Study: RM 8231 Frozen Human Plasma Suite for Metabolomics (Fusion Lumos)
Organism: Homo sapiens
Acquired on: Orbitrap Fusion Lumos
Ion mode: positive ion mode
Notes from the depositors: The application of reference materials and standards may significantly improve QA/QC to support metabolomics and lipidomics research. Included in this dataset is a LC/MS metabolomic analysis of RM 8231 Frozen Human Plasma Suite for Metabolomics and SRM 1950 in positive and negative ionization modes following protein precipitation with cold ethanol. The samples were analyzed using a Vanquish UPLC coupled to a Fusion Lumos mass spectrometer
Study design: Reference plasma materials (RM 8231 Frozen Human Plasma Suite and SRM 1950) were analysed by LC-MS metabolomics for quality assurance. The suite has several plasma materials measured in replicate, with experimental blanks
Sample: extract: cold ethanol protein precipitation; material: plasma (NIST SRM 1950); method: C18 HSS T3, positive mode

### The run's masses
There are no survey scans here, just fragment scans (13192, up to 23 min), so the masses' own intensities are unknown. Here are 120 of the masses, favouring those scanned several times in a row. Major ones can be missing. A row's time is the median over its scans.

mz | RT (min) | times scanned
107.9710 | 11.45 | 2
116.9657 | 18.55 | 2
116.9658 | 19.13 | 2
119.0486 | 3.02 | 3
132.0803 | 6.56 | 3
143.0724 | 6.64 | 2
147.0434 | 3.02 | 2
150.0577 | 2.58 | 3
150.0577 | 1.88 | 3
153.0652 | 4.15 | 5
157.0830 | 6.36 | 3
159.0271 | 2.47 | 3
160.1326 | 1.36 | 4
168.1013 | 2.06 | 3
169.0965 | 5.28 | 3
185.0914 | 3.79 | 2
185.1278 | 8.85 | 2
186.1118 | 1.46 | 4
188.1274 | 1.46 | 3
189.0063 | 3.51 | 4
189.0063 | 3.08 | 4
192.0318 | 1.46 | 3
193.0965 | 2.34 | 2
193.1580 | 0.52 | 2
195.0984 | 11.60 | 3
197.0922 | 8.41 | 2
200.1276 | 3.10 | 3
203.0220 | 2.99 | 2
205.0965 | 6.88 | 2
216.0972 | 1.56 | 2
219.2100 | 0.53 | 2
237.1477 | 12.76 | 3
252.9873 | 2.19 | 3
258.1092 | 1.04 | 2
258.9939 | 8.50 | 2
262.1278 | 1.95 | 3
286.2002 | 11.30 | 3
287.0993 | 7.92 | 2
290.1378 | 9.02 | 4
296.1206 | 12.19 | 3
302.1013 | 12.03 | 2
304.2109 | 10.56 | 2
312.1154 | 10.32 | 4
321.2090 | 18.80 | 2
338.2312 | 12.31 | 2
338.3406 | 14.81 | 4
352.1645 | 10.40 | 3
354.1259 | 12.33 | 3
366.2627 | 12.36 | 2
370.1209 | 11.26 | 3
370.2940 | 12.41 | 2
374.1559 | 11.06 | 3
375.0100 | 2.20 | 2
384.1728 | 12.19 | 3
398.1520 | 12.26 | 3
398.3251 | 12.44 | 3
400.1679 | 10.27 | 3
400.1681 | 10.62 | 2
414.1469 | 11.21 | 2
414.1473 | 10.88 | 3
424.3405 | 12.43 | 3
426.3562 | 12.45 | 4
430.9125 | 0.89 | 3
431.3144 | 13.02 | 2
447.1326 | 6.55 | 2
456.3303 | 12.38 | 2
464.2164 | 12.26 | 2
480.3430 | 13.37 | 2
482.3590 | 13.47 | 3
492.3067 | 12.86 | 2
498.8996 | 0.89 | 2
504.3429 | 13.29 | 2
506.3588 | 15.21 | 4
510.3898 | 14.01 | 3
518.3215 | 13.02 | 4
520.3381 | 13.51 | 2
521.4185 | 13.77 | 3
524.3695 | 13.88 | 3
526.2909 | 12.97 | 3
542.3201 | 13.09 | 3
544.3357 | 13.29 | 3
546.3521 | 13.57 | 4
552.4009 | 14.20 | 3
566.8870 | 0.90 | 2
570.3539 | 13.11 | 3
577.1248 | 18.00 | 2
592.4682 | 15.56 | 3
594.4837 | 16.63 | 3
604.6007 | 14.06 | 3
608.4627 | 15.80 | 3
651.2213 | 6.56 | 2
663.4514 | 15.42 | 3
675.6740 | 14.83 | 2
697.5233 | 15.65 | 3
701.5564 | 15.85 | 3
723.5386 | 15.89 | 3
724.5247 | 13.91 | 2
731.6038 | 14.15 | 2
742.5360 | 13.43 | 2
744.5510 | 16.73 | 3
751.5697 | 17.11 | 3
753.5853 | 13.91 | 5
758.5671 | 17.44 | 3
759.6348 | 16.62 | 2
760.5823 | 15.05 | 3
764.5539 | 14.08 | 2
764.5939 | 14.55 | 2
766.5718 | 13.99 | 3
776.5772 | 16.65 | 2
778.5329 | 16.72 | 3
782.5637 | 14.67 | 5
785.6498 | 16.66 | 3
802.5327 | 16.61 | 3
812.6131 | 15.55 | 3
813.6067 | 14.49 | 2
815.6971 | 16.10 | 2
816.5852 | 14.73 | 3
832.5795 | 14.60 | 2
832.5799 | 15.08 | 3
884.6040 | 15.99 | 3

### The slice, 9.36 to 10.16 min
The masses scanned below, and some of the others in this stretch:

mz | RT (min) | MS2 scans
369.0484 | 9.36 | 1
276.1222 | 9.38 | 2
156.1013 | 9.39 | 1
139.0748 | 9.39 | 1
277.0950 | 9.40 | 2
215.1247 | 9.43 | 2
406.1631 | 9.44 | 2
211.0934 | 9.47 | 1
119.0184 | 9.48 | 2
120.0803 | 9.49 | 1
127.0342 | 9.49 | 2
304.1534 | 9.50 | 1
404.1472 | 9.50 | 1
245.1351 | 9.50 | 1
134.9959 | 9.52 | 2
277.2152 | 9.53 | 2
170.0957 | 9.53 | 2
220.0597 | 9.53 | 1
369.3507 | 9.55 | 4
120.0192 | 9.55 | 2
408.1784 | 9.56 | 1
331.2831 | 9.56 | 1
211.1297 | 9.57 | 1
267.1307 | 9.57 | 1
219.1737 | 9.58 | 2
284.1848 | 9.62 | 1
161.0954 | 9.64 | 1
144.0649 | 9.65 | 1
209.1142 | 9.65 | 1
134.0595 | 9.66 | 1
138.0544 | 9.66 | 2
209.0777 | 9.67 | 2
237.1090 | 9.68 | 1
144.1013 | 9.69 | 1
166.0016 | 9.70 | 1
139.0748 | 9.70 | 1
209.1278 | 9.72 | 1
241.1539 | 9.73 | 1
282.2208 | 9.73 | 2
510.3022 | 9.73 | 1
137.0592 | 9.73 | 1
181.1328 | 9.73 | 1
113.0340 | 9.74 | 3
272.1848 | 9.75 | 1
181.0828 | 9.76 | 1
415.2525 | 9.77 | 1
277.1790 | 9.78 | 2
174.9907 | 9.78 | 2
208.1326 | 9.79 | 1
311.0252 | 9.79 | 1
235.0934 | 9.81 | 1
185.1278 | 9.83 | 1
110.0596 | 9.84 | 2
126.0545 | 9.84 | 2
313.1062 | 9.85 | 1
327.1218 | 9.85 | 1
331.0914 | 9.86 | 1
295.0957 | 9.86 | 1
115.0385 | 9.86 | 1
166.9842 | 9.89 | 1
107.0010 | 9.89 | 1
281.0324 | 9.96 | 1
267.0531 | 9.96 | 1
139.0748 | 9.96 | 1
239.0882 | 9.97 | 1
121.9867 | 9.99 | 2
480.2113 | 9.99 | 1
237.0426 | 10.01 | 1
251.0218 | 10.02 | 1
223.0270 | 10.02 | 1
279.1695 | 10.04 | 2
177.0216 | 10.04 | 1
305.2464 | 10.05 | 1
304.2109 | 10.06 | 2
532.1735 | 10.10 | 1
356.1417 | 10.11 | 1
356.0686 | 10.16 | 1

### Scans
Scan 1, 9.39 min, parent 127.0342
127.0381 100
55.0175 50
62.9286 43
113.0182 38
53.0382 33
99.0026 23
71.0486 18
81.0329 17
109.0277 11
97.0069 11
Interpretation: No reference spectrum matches. Formula: undetermined. Losses from the precursor: C2H4 to 99.0026. Low-mass fragments fit 71.0486 C4H7O+.

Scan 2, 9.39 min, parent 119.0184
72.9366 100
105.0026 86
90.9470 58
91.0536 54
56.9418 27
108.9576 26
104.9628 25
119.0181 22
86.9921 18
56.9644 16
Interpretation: Likely magnesium adduct ion: MgC2H7O4+. (p = 0.87)

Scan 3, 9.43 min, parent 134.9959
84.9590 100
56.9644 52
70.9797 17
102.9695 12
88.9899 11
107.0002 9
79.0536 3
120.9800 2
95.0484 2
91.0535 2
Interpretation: Likely calcium adduct ion: CaC2H7O4+. (p = 0.78)

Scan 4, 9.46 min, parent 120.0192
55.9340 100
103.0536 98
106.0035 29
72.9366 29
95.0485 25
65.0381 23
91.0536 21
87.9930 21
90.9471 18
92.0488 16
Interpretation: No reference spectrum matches. Formula: undetermined. Losses from the precursor: CH4O to 87.9930. Low-mass fragments fit 65.0381 C5H5+.

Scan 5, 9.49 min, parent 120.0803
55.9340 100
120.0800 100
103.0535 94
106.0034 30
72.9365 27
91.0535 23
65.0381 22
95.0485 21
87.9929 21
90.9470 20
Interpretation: The ion is C8H10N+.

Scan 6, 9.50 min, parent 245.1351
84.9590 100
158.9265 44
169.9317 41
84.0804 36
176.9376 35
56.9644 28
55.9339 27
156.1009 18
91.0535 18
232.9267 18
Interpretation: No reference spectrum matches. Formula: undetermined. Low-mass fragments fit 91.0535 C7H7+, 84.0804 C5H10N+.

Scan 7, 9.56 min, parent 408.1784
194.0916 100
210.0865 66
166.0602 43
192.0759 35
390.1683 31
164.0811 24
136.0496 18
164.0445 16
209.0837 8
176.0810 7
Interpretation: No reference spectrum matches. Candidate ion formulas, none certain: C16H30N3O7S+ 0.32.

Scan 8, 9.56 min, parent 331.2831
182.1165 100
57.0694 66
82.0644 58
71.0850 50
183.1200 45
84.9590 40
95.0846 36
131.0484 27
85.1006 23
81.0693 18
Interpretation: Tentative composition C19H39O4+.

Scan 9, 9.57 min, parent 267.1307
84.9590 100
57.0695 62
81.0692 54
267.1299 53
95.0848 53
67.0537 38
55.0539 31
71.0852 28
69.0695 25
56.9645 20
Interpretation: Tentative composition C11H20N2NaO4+. This ion alone may not settle the call. (p = 0.71).
Annotated peaks:
- 267.1299: C11H20N2NaO4+ precursor
- 95.0848: C7H11+
- 81.0692: C6H9+
- 71.0852: C5H11+
- 69.0695: C5H9+
- 67.0537: C5H7+
- 57.0695: C4H9+
- 55.0539: C4H7+

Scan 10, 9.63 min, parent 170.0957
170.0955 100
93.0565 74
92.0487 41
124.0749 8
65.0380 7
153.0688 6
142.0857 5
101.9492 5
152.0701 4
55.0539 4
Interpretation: The ion is C12H12N+. (p = 1.00). Class: Benzene and substituted derivatives.
Annotated peaks:
- 170.0955: C12H12N+ precursor
- 153.0688: C12H9+
- 93.0565: C6H7N+•
- 92.0487: C6H6N+
- 65.0380: C5H5+
- 55.0539: C4H7+

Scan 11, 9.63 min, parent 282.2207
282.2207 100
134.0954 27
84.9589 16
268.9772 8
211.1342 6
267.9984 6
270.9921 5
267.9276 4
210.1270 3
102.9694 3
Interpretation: The ion is C20H28N+.

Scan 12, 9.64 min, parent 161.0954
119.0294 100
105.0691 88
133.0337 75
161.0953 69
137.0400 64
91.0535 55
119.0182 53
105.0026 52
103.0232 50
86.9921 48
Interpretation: The ion is C11H13O+. Some main peaks are unassigned, so the spectrum may be mixed.

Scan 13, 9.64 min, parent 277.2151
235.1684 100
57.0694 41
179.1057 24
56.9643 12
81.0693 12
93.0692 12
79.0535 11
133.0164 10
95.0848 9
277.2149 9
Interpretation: The ion is C18H29O2+. (p = 0.99).
Annotated peaks:
- 277.2149: C18H29O2+ precursor
- 235.1684: C15H23O2+
- 179.1057: C11H15O2+
- 95.0848: C7H11+
- 93.0692: C7H9+
- 81.0693: C6H9+
- 79.0535: C6H7+
- 57.0694: C4H9+

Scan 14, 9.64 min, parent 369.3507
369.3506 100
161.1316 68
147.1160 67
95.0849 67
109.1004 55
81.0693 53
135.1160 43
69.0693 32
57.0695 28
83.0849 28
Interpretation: The ion is C27H45+. (p = 1.00). Class: Steroids and steroid derivatives.
Annotated peaks:
- 369.3506: C27H45+ precursor
- 161.1316: C12H17+
- 147.1160: C11H15+
- 135.1160: C10H15+
- 109.1004: C8H13+
- 95.0849: C7H11+
- 83.0849: C6H11+
- 81.0693: C6H9+
- 69.0693: C5H9+
- 57.0695: C4H9+

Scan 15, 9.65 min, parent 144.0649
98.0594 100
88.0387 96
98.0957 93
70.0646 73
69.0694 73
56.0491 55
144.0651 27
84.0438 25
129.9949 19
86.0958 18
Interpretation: The ion is C6H10NO3+. (p = 0.98).
Annotated peaks:
- 144.0651: C6H10NO3+ precursor
- 98.0594: C5H8NO+
- 88.0387: C3H6NO2+
- 84.0438: C4H6NO+
- 70.0646: C4H8N+
- 69.0694: C5H9+
- 56.0491: C3H6N+

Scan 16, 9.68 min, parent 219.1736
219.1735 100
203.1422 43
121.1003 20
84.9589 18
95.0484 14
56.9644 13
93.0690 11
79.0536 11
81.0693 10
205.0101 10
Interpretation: The ion is C15H23O+. (p = 1.00).
Possible structures for C15H24O2 [M+H-H2O]+ (probability):
- 0.28 3,5-Di-tert-butyl-4-hydroxybenzyl alcohol, CC(C)(C)c1cc(CO)cc(C(C)(C)C)c1O
- 0.72 other
Annotated peaks:
- 219.1735: C15H23O+ precursor
- 203.1422: C14H19O+
- 121.1003: C9H13+
- 95.0484: C6H7O+
- 93.0690: C7H9+
- 81.0693: C6H9+
- 79.0536: C6H7+

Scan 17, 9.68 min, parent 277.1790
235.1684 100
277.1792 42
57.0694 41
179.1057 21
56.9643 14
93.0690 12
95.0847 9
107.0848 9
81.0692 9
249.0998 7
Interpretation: The ion is C17H25O3+. (p = 1.00).
Annotated peaks:
- 277.1792: C17H25O3+ precursor
- 235.1684: C15H23O2+
- 179.1057: C11H15O2+
- 107.0848: C8H11+
- 95.0847: C7H11+
- 93.0690: C7H9+
- 81.0692: C6H9+
- 57.0694: C4H9+

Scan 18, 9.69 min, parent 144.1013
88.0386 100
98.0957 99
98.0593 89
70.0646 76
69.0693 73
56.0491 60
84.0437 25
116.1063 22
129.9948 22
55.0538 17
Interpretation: The ion is C7H14NO2+. (p = 0.99).
Annotated peaks:
- 116.1063: C6H14NO+
- 98.0957: C6H12N+
- 98.0593: C5H8NO+
- 88.0386: C3H6NO2+
- 84.0437: C4H6NO+
- 70.0646: C4H8N+
- 69.0693: C5H9+
- 56.0491: C3H6N+
- 55.0538: C4H7+

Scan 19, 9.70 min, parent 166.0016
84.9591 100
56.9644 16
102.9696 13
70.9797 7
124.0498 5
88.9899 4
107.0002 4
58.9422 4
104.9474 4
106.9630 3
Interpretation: Likely inorganic or metal-containing ion. (p = 0.80)

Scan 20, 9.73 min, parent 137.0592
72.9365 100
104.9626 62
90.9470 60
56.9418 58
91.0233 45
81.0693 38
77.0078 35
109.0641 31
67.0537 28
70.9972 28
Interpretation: Tentative composition C8H9O2+. Possibly formed in the source. Some main peaks are unassigned, so the spectrum may be mixed.

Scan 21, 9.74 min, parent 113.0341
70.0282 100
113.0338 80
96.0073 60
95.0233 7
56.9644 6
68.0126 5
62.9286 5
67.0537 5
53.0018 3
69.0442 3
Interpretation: C4H5N2O2+; most likely C4H4N2O2 as [M+H]+. No structure assigned. (p = 0.97). Class: Diazines.
Possible structures for C4H4N2O2 [M+H]+ (probability):
- 0.41 Uracil, O=c1cc[nH]c(=O)[nH]1
- 0.59 other
Annotated peaks:
- 113.0338: C4H5N2O2+ precursor
- 96.0073: C4H2NO2+
- 95.0233: C4H3N2O+
- 70.0282: C3H4NO+
- 68.0126: C3H2NO+

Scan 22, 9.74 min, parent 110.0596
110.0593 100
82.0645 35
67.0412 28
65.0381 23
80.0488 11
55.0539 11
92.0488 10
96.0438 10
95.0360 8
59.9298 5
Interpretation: The ion is C6H8NO+. (p = 1.00).
Annotated peaks:
- 110.0593: C6H8NO+ precursor
- 96.0438: C5H6NO+
- 95.0360: C5H5NO+•
- 92.0488: C6H6N+
- 82.0645: C5H8N+
- 80.0488: C5H6N+
- 65.0381: C5H5+
- 55.0539: C4H7+

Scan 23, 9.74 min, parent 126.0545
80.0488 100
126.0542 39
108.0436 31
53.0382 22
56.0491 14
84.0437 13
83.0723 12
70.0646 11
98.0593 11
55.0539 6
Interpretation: C6H8NO2+; most likely C6H7NO2 as [M+H]+. No structure assigned. (p = 0.77).
Possible structures for C6H7NO2 [M+H]+ (probability):
- 0.12 4-Aminocatechol, Nc1ccc(O)c(O)c1
- 0.04 4-iminocyclohexa-1,5-diene-1,3-diol, N=C1C=CC(O)=CC1O
- 0.03 3-aminobenzene-1,2-diol, Nc1cccc(O)c1O
- 0.81 other
Annotated peaks:
- 126.0542: C6H8NO2+ precursor
- 108.0436: C6H6NO+
- 98.0593: C5H8NO+
- 84.0437: C4H6NO+
- 80.0488: C5H6N+
- 70.0646: C4H8N+
- 56.0491: C3H6N+
- 55.0539: C4H7+
- 53.0382: C4H5+

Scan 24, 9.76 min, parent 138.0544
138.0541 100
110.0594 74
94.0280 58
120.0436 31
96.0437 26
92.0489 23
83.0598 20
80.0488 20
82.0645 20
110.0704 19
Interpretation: The ion is C7H8NO2+. (p = 0.99).
Annotated peaks:
- 138.0541: C7H8NO2+ precursor
- 120.0436: C7H6NO+
- 110.0594: C6H8NO+
- 96.0437: C5H6NO+
- 94.0280: C5H4NO+
- 92.0489: C6H6N+
- 82.0645: C5H8N+
- 80.0488: C5H6N+

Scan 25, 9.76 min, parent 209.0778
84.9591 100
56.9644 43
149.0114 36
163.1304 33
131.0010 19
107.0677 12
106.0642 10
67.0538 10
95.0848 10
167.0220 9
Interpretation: Tentative composition C9H14NaO4+. The call may need more than this one scan. Some main peaks are unassigned, so the spectrum may be mixed.

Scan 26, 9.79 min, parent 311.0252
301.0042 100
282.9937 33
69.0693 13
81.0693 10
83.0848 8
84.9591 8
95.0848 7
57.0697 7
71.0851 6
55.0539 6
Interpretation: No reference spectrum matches. Formula: undetermined. Losses from the precursor: C2H4 to 282.9937. Low-mass fragments fit 95.0848 C7H11+, 83.0848 C6H11+, 81.0693 C6H9+, 71.0851 C5H11+, 69.0693 C5H9+, 57.0697 C4H9+, 55.0539 C4H7+.

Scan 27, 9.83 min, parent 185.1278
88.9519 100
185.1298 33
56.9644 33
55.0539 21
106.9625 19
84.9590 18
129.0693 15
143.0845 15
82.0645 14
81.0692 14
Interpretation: The ion is C9H17N2O2+. This ion alone may not settle the call. Some main peaks are unassigned, so the spectrum may be mixed.

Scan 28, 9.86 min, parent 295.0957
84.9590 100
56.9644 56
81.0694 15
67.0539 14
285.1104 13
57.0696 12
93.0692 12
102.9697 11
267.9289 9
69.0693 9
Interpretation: Tentative composition C18H15O4+. The call may need more than this one scan. Some main peaks are unassigned, so the spectrum may be mixed.

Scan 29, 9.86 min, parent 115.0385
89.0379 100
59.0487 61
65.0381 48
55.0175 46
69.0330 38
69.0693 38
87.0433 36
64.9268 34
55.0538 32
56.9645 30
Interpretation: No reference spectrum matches. Formula: undetermined. Losses from the precursor: CO to 87.0433, CH2O2 to 69.0330, C2H4O2 to 55.0175. Low-mass fragments fit 87.0433 C4H7O2+, 69.0330 C4H5O+, 65.0381 C5H5+, 59.0487 C3H7O+, 55.0538 C4H7+, 55.0175 C3H3O+.

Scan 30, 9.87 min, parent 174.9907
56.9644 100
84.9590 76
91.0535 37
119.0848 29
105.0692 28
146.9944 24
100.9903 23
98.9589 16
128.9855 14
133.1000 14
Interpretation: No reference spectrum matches. Formula: undetermined. Losses from the precursor: CO to 146.9944, CH2O2 to 128.9855, C2H2O3 to 100.9903.

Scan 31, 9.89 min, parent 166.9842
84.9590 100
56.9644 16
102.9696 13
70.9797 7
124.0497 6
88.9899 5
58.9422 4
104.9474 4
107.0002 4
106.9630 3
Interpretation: Likely inorganic or metal-containing ion. (p = 0.80)

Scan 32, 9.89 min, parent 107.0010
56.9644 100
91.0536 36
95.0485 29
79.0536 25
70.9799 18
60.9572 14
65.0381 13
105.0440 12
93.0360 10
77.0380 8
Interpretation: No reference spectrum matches. Formula: undetermined. Losses from the precursor: 2 H2O to 70.9799.

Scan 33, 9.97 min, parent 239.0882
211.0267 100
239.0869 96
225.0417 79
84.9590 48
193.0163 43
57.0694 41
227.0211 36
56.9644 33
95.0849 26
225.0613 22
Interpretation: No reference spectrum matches. Formula: undetermined. Low-mass fragments fit 95.0849 C7H11+, 57.0694 C4H9+.

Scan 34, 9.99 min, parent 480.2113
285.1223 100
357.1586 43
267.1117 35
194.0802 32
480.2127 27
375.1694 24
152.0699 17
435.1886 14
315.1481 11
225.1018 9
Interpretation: C26H30N3O6+; most likely C26H29N3O6 as [M+H]+. No structure assigned. (p = 0.94).
Possible structures for C26H29N3O6 [M+H]+ (probability):
- 0.11 C=CC1=C(C)C(=Cc2[nH]c(Cc3[nH]c(C=O)c(C)c3CCC(=O)O)c(CCC(=O)O)c2C)NC1=O
- 0.09 C=CC1=C(C)C(=O)NC1=Cc1[nH]c(Cc2[nH]c(C=O)c(C)c2CCC(=O)O)c(CCC(=O)O)c1C
- 0.80 other
Annotated peaks:
- 480.2127: C26H30N3O6+ precursor
- 435.1886: C25H27N2O5+
- 285.1223: C16H17N2O3+
- 267.1117: C16H15N2O2+
- 194.0802: C10H12NO3+
- 152.0699: C8H10NO2+

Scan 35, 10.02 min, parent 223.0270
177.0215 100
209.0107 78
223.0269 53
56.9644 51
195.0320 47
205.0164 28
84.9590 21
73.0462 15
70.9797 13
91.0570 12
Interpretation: Likely calcium adduct ion: CaC9H11O4+. (p = 0.52)

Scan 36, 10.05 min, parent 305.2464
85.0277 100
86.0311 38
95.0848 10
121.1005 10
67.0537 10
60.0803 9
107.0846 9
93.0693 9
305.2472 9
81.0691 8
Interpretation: The ion is C20H33O2+. (p = 1.00).
Annotated peaks:
- 305.2472: C20H33O2+ precursor
- 121.1005: C9H13+
- 107.0846: C8H11+
- 95.0848: C7H11+
- 93.0693: C7H9+
- 85.0277: C4H5O2+
- 81.0691: C6H9+
- 67.0537: C5H7+

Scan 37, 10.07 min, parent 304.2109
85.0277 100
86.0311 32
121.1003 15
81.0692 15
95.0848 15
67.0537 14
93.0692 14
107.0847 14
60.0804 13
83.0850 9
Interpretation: Lipid: CAR 8:0;O (C15H29NO5, [M+H]+).
Annotated peaks:
- 121.1003: C9H13+
- 107.0847: C8H11+
- 95.0848: C7H11+
- 93.0692: C7H9+
- 85.0277: C4H5O2+
- 83.0850: C6H11+
- 81.0692: C6H9+
- 67.0537: C5H7+
- 60.0804: C3H10N+

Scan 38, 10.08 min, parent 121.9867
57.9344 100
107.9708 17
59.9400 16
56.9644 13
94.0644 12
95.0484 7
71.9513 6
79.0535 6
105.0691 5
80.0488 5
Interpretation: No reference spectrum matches. Formula: undetermined.

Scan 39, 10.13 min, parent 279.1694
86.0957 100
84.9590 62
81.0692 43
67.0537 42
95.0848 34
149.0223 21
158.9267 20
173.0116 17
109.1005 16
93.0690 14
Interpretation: C15H23N2O3+; most likely C15H22N2O3 as [M+H]+. No structure assigned. (p = 0.99).
Annotated peaks:
- 149.0223: C8H5O3+
- 109.1005: C8H13+
- 95.0848: C7H11+
- 93.0690: C7H9+
- 86.0957: C5H12N+
- 81.0692: C6H9+
- 67.0537: C5H7+

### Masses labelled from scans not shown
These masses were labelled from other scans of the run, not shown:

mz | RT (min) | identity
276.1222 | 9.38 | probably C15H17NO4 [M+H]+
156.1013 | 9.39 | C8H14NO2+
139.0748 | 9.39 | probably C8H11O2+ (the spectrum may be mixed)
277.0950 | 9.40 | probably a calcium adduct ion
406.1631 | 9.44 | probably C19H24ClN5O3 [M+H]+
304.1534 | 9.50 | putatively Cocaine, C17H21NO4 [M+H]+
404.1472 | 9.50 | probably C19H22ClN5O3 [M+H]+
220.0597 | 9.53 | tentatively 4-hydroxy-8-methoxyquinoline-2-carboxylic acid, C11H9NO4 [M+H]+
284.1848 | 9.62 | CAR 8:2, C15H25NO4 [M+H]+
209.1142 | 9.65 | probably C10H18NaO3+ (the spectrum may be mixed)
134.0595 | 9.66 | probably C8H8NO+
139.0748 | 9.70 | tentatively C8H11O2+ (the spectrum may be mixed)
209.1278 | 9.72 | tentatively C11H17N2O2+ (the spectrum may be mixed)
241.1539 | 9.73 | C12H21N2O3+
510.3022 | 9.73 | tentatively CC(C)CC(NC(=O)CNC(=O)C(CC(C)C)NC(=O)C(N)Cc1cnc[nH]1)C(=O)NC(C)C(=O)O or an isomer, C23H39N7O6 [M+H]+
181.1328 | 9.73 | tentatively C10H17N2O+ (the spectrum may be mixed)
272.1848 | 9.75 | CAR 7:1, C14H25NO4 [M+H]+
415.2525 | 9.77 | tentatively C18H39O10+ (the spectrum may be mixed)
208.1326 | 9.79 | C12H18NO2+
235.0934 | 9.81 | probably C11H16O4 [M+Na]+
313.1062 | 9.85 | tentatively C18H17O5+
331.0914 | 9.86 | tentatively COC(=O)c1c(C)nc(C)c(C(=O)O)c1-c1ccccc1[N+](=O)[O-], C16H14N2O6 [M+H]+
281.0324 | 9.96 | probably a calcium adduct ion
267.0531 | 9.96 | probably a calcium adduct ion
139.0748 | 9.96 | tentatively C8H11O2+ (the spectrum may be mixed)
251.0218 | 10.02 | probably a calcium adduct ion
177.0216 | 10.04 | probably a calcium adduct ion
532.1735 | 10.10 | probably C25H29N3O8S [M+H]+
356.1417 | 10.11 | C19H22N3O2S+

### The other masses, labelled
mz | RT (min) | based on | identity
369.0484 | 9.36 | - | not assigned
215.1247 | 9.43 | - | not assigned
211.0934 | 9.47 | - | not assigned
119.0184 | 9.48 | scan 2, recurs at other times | probably a magnesium adduct ion (perhaps background, or a peak's tail)
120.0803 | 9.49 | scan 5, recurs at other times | probably C8H10N+ (perhaps background, or a peak's tail)
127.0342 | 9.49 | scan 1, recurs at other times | not assigned (perhaps background, or a peak's tail)
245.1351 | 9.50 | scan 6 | not assigned
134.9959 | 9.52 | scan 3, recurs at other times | probably a calcium adduct ion (perhaps background, or a peak's tail)
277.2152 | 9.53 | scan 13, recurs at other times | C18H29O2+ (perhaps background, or a peak's tail)
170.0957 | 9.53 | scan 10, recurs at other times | C12H12N+ (perhaps background, or a peak's tail)
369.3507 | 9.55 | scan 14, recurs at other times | C27H45+ (perhaps background, or a peak's tail)
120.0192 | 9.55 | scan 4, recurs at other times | not assigned (perhaps background, or a peak's tail)
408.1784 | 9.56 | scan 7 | not assigned
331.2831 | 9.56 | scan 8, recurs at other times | tentatively C19H39O4+ (perhaps background, or a peak's tail)
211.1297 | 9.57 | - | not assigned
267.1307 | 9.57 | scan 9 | tentatively C11H20N2NaO4+
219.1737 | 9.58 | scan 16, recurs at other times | C15H23O+ (perhaps background, or a peak's tail)
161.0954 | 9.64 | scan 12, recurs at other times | probably C11H13O+ (the spectrum may be mixed) (perhaps background, or a peak's tail)
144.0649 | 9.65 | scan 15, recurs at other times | C6H10NO3+ (perhaps background, or a peak's tail)
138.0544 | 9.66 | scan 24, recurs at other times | C7H8NO2+ (perhaps background, or a peak's tail)
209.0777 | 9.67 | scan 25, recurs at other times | tentatively C9H14NaO4+ (the spectrum may be mixed) (perhaps background, or a peak's tail)
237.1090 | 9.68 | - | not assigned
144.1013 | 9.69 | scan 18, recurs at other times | C7H14NO2+ (perhaps background, or a peak's tail)
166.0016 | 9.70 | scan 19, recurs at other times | probably an inorganic or metal-containing ion (perhaps background, or a peak's tail)
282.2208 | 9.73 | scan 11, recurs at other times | probably C20H28N+ (perhaps background, or a peak's tail)
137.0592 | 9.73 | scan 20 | tentatively C8H9O2+ (the spectrum may be mixed)
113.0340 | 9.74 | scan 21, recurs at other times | probably C4H4N2O2 [M+H]+ (perhaps background, or a peak's tail)
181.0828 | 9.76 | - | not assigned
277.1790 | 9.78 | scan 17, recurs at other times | C17H25O3+ (perhaps background, or a peak's tail)
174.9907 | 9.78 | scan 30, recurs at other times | not assigned (perhaps background, or a peak's tail)
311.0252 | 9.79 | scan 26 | not assigned
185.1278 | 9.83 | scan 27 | probably C9H17N2O2+ (the spectrum may be mixed)
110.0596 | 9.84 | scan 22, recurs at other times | C6H8NO+ (perhaps background, or a peak's tail)
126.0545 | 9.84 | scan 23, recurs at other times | probably C6H7NO2 [M+H]+ (perhaps background, or a peak's tail)
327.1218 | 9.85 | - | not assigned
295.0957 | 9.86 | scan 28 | tentatively C18H15O4+ (the spectrum may be mixed)
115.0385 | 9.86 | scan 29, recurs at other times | not assigned (perhaps background, or a peak's tail)
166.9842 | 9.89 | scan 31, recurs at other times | probably an inorganic or metal-containing ion (perhaps background, or a peak's tail)
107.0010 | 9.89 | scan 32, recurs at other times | not assigned (perhaps background, or a peak's tail)
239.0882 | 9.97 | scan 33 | not assigned
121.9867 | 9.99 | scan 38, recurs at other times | not assigned (perhaps background, or a peak's tail)
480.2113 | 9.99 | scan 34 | probably C26H29N3O6 [M+H]+
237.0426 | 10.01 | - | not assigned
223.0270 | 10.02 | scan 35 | probably a calcium adduct ion
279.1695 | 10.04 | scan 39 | probably C15H22N2O3 [M+H]+
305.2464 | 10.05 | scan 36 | C20H33O2+
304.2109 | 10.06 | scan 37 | CAR 8:0;O, C15H29NO5 [M+H]+
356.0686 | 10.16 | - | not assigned